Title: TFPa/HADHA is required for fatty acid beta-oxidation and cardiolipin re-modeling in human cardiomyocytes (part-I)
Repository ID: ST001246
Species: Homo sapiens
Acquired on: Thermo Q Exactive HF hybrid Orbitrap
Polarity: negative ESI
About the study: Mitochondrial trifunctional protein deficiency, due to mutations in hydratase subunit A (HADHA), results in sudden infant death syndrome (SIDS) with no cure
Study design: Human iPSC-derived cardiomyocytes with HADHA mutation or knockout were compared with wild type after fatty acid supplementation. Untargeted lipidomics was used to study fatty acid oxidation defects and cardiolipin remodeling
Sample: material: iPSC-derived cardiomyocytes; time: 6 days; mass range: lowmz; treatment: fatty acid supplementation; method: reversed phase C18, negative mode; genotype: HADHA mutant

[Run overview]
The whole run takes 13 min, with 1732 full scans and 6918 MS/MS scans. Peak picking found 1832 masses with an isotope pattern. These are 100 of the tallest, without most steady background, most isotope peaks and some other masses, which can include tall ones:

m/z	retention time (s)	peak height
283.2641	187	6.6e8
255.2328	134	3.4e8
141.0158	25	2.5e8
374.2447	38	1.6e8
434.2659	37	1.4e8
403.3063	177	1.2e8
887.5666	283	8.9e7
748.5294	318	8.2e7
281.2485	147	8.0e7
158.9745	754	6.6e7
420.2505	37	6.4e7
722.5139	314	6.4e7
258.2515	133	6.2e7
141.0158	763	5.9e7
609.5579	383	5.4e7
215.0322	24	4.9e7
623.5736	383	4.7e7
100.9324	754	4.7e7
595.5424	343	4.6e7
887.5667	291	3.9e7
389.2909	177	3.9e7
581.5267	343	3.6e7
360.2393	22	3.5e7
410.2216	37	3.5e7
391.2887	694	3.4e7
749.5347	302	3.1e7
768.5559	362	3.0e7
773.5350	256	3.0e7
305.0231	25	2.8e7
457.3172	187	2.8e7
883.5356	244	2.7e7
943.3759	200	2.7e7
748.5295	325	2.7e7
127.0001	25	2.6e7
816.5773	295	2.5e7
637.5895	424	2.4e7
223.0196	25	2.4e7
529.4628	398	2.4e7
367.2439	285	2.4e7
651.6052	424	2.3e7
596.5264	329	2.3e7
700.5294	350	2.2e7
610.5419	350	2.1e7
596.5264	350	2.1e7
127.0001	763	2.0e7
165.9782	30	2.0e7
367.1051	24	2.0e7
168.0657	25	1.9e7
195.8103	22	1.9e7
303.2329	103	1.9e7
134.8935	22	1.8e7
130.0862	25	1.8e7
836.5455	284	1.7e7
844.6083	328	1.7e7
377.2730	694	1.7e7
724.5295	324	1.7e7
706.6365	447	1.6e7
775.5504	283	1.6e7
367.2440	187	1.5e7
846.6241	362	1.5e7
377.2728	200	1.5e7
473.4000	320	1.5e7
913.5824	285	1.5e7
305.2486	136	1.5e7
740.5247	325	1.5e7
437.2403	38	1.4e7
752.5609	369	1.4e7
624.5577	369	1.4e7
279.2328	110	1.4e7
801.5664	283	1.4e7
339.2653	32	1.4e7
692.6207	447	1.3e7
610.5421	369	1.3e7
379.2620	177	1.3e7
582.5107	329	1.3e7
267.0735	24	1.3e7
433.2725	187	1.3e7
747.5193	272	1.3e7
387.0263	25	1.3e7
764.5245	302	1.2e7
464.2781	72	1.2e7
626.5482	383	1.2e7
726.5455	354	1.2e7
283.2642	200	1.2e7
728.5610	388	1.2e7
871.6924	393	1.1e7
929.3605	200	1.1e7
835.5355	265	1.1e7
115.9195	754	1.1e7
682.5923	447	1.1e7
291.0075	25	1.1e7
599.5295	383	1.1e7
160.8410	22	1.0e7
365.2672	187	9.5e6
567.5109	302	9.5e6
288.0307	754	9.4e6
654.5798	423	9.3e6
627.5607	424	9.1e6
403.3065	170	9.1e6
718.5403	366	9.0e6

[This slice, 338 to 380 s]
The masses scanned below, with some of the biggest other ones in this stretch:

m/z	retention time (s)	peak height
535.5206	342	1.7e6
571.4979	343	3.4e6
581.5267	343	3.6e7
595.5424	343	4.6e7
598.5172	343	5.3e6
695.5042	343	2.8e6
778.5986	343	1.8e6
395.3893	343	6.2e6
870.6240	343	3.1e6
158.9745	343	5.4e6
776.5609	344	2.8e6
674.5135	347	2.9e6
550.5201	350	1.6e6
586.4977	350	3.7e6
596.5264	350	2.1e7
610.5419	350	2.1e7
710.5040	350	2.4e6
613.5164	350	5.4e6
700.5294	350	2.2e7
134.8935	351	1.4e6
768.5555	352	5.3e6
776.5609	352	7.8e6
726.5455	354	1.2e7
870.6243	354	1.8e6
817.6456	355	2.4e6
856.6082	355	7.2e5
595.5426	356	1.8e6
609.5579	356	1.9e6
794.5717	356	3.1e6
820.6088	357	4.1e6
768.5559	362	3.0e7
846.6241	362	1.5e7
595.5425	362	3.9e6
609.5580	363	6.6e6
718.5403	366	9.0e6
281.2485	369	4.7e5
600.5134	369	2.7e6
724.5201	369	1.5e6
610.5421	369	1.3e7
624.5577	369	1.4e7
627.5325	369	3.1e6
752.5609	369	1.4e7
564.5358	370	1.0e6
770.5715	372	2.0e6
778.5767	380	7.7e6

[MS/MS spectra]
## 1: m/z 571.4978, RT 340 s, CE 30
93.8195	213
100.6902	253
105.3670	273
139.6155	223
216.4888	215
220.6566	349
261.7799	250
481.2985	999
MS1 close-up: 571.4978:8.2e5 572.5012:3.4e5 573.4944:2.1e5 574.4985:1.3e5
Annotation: Ion formula probably C34H68ClN2O2-. Another ion of the same compound would help confirm this. Much of the strong signal is not assigned to this ion.

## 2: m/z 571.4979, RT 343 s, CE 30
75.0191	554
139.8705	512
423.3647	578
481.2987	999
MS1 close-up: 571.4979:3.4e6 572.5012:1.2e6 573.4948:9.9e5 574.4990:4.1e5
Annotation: Ion formula probably C34H68ClN2O2-. Another ion of the same compound would help confirm this. Much of the strong signal is not assigned to this ion.

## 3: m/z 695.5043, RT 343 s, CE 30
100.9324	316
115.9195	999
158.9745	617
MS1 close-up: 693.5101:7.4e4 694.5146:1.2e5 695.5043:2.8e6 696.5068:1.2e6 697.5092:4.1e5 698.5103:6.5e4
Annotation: Reads as inorganic or metal-containing ion. Estimated probability 0.80.

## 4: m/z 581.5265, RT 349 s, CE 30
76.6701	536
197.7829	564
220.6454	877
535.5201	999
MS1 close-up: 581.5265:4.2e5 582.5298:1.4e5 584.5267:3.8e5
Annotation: Elutes with scan 1, and the two masses fit one molecule, C34H68N2O2, as [M+Cl]- there and [M+HCOO]- here. So this ion is probably C35H69N2O4-.

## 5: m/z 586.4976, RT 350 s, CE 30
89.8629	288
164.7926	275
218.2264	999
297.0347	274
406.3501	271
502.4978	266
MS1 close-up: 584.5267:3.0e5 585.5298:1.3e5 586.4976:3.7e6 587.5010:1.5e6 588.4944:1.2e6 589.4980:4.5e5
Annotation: Ion formula C35H69ClNO3-; adduct and structure open. Another ion of the same compound would help confirm this. Much of the strong signal is not assigned to this ion.

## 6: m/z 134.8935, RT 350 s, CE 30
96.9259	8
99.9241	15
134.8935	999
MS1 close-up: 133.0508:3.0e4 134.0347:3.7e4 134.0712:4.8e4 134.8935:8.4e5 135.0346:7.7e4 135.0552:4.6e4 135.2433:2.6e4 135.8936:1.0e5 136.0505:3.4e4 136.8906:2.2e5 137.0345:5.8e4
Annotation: Reads as inorganic or metal-containing ion. This scan alone may not settle the call. Estimated probability 0.78.

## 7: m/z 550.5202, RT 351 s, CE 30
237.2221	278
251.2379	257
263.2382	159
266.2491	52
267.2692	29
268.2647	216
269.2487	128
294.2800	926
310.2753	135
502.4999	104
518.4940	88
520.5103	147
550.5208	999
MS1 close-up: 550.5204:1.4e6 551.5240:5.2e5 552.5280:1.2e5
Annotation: Appears at about the same time as scan 5, and the two masses fit one molecule, C35H69NO3, as [M+Cl]- there and [M-H]- here. Cer 35:1;O2, C35H69NO3, [M-H]- (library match). Class: ceramide.
Peak formulas, by exact mass: m/z 237.2221 C16H29O-; m/z 251.2379 C17H31O-; m/z 263.2382 C18H31O-; m/z 268.2647 C17H34NO-; m/z 269.2487 C17H33O2-; m/z 294.2800 C19H36NO-; m/z 310.2753 C19H36NO2-; m/z 502.4999 C34H64NO- (CH4O2 lost); m/z 518.4940 C34H64NO2- (CH4O lost); m/z 520.5103 C34H66NO2- (CH2O lost); m/z 550.5208 precursor

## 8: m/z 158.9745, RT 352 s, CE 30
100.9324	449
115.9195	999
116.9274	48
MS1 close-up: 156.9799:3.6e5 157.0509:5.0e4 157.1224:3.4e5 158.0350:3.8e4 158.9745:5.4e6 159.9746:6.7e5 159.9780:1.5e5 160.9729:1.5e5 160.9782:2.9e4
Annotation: Reads as inorganic or metal-containing ion. Estimated probability 0.80.

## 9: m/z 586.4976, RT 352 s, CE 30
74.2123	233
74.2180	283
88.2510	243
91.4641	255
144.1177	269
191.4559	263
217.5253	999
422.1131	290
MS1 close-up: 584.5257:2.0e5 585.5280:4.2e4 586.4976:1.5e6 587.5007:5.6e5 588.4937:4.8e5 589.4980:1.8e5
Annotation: Comes out with scan 7, and the two masses fit one molecule, C35H69NO3, as [M-H]- there and [M+Cl]- here. The ion is then C35H69ClNO3-.

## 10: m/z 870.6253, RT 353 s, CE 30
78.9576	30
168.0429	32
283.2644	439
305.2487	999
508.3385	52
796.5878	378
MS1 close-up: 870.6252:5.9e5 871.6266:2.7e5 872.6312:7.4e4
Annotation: Fragments are those of a phosphatidylcholine. Mass fits PC 18:0_20:3, C46H86NO8P, as [M+CH3COO]-. Chain lengths come from the fragments; sn-positions and double-bond positions are open.
Peak formulas, by exact mass: m/z 283.2644 C18H35O2-; m/z 305.2487 C20H33O2-; m/z 796.5878 C45H83NO8P- (C3H6O2 lost)

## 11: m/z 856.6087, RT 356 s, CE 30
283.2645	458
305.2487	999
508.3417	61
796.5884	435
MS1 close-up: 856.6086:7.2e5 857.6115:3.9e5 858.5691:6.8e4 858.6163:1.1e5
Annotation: Appears at about the same time as scan 10, and together they fit one molecule, C46H86NO8P, as [M+CH3COO]- there and [M+HCOO]- here. phosphatidylcholine; PC 18:0_20:3; C46H86NO8P; [M+HCOO]-.
Peak formulas, by exact mass: m/z 283.2645 C18H35O2-; m/z 305.2487 C20H33O2-; m/z 508.3417 C25H51NO7P-

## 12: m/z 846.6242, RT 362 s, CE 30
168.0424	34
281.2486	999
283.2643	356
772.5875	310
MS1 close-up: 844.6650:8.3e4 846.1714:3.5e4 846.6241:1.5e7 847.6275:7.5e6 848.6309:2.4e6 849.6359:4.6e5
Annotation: Lipid: PC 18:0_18:1 (C44H86NO8P, [M+CH3COO]-). Chain lengths come from the fragments; sn-positions and double-bond positions are open.
Peak formulas, by exact mass: m/z 281.2486 C18H33O2-; m/z 283.2643 C18H35O2-; m/z 772.5875 C43H83NO8P- (C3H6O2 lost)

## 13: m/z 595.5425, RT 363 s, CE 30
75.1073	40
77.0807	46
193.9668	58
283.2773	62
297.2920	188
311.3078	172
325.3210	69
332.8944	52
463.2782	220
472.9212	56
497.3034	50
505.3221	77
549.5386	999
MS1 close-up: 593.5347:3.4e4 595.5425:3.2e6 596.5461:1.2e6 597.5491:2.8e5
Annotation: Ion formula C36H71N2O4-; adduct and structure open.

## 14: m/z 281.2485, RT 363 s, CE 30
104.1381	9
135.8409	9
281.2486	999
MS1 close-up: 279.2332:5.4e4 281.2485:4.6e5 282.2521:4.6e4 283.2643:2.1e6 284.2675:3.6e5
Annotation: Ion formula C18H33O2-; adduct and structure open. May be an in-source fragment.

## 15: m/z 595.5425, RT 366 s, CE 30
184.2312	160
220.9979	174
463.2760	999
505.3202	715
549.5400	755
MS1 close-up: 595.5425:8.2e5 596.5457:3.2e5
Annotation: Ion formula C36H71N2O4-; adduct and structure open. This scan alone may not settle the call. Much of the strong signal is not assigned to this ion.

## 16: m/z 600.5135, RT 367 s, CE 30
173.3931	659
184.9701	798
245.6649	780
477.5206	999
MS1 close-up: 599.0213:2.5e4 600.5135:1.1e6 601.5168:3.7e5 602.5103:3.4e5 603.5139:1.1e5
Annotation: Ion formula C36H71ClNO3-; adduct and structure open. Another ion of the same compound would help confirm this. Much of the strong signal is not assigned to this ion.

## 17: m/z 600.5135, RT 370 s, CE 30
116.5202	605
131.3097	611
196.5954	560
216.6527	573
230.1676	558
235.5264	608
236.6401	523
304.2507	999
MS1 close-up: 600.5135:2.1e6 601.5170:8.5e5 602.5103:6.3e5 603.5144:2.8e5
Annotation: Ion formula C36H71ClNO3-; adduct and structure open. Another ion of the same compound would help confirm this. Much of the strong signal is not assigned to this ion.

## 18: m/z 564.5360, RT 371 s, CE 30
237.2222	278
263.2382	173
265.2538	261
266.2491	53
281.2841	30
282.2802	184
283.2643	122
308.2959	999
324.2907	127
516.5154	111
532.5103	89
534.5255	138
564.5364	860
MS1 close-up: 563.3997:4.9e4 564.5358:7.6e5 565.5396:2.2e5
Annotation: Elutes with scan 16, and together they fit one molecule, C36H71NO3, as [M+Cl]- there and [M-H]- here. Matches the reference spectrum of Cer 36:1;O2: C36H71NO3, ion [M-H]-. Belongs to ceramide.
Peak formulas, by exact mass: m/z 237.2222 C16H29O-; m/z 263.2382 C18H31O-; m/z 265.2538 C18H33O-; m/z 282.2802 C18H36NO-; m/z 283.2643 C18H35O2-; m/z 308.2959 C20H38NO-; m/z 324.2907 C20H38NO2-; m/z 532.5103 C35H66NO2- (CH4O lost); m/z 534.5255 C35H68NO2- (CH2O lost); m/z 564.5364 precursor

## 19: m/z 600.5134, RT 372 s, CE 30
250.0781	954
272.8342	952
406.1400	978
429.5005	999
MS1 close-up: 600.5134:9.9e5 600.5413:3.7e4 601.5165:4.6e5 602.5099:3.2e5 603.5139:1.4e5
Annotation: Comes out with scan 18, and together they fit one molecule, C36H71NO3, as [M-H]- there and [M+Cl]- here. The ion is then C36H71ClNO3-.

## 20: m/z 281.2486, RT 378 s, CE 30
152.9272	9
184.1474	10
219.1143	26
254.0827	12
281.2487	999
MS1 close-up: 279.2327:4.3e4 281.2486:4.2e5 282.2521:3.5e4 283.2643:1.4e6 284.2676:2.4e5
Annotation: Ion formula probably C18H33O2-. May be an in-source fragment.

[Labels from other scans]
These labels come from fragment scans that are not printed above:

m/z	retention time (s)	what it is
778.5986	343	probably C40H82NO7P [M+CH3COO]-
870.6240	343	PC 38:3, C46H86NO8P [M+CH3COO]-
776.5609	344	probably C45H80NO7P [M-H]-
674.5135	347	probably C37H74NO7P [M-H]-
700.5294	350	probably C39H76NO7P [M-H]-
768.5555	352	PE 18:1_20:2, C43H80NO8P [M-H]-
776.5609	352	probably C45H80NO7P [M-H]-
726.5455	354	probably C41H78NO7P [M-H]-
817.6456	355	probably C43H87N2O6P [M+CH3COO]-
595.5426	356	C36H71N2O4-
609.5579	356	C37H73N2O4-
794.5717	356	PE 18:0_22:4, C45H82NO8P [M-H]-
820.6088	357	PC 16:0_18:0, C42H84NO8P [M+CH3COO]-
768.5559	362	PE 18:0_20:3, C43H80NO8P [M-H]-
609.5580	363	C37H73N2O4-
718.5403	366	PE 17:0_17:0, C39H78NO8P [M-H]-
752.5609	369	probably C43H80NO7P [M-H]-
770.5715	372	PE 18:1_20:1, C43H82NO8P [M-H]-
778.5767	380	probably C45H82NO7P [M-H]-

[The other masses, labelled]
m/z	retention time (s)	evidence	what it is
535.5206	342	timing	probably [M-H]- of the molecule that gives 581.5267 (C34H68N2O2)
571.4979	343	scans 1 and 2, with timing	probably [M+Cl]- of the molecule that gives 581.5267 (C34H68N2O2)
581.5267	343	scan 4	probably C35H69N2O4- (the spectrum may be mixed), which with 535.5206, 595.5424, 571.4979 and 598.5172 fits [M+HCOO]- of C34H68N2O2
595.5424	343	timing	probably [M+CH3COO]- of the molecule that gives 581.5267 (C34H68N2O2)
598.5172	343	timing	probably [M+NO3]- of the molecule that gives 581.5267 (C34H68N2O2)
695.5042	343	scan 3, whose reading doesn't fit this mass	unlabelled
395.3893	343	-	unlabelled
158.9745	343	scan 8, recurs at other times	probably an inorganic or metal-containing ion (perhaps background, or a peak's tail)
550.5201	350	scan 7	putatively Cer 35:1;O2, C35H69NO3 [M-H]-
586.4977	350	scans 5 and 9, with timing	probably [M+Cl]- of the molecule that gives 550.5201 (putatively Cer 35:1;O2)
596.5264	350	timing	probably [M+HCOO]- of the molecule that gives 550.5201 (putatively Cer 35:1;O2)
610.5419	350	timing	probably [M+CH3COO]- of the molecule that gives 550.5201 (putatively Cer 35:1;O2)
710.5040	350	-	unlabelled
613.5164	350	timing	probably [M+NO3]- of the molecule that gives 550.5201 (putatively Cer 35:1;O2)
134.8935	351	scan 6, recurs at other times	probably an inorganic or metal-containing ion (perhaps background, or a peak's tail)
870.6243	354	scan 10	PC 18:0_20:3, C46H86NO8P [M+CH3COO]-
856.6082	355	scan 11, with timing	probably [M+HCOO]- of the molecule that gives 870.6243 (PC 18:0_20:3)
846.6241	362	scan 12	PC 18:0_18:1, C44H86NO8P [M+CH3COO]-
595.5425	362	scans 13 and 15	probably C36H71N2O4-
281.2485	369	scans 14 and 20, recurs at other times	probably C18H33O2- (perhaps background, or a peak's tail)
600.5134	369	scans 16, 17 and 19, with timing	probably [M+Cl]- of the molecule that gives 564.5358 (putatively Cer 36:1;O2)
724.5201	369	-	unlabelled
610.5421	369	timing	probably [M+HCOO]- of the molecule that gives 564.5358 (putatively Cer 36:1;O2)
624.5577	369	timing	probably [M+CH3COO]- of the molecule that gives 564.5358 (putatively Cer 36:1;O2)
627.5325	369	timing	probably [M+NO3]- of the molecule that gives 564.5358 (putatively Cer 36:1;O2)
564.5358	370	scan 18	putatively Cer 36:1;O2, C36H71NO3 [M-H]-

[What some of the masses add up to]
- At 343 s, 5 masses probably come from one molecule, C34H68N2O2: 581.5267 [M+HCOO]-, 535.5206 [M-H]-, 595.5424 [M+CH3COO]-, 571.4979 [M+Cl]- and 598.5172 [M+NO3]-.
- At 350 s, 5 masses probably come from one molecule, putatively Cer 35:1;O2 (C35H69NO3): 550.5201 [M-H]-, 596.5264 [M+HCOO]-, 610.5419 [M+CH3COO]-, 586.4977 [M+Cl]- and 613.5164 [M+NO3]-.
- At 354 s, 2 masses probably come from one molecule, PC 18:0_20:3 (C46H86NO8P): 870.6243 [M+CH3COO]- and 856.6082 [M+HCOO]-.
- At 370 s, 5 masses probably come from one molecule, putatively Cer 36:1;O2 (C36H71NO3): 564.5358 [M-H]-, 610.5421 [M+HCOO]-, 624.5577 [M+CH3COO]-, 600.5134 [M+Cl]- and 627.5325 [M+NO3]-.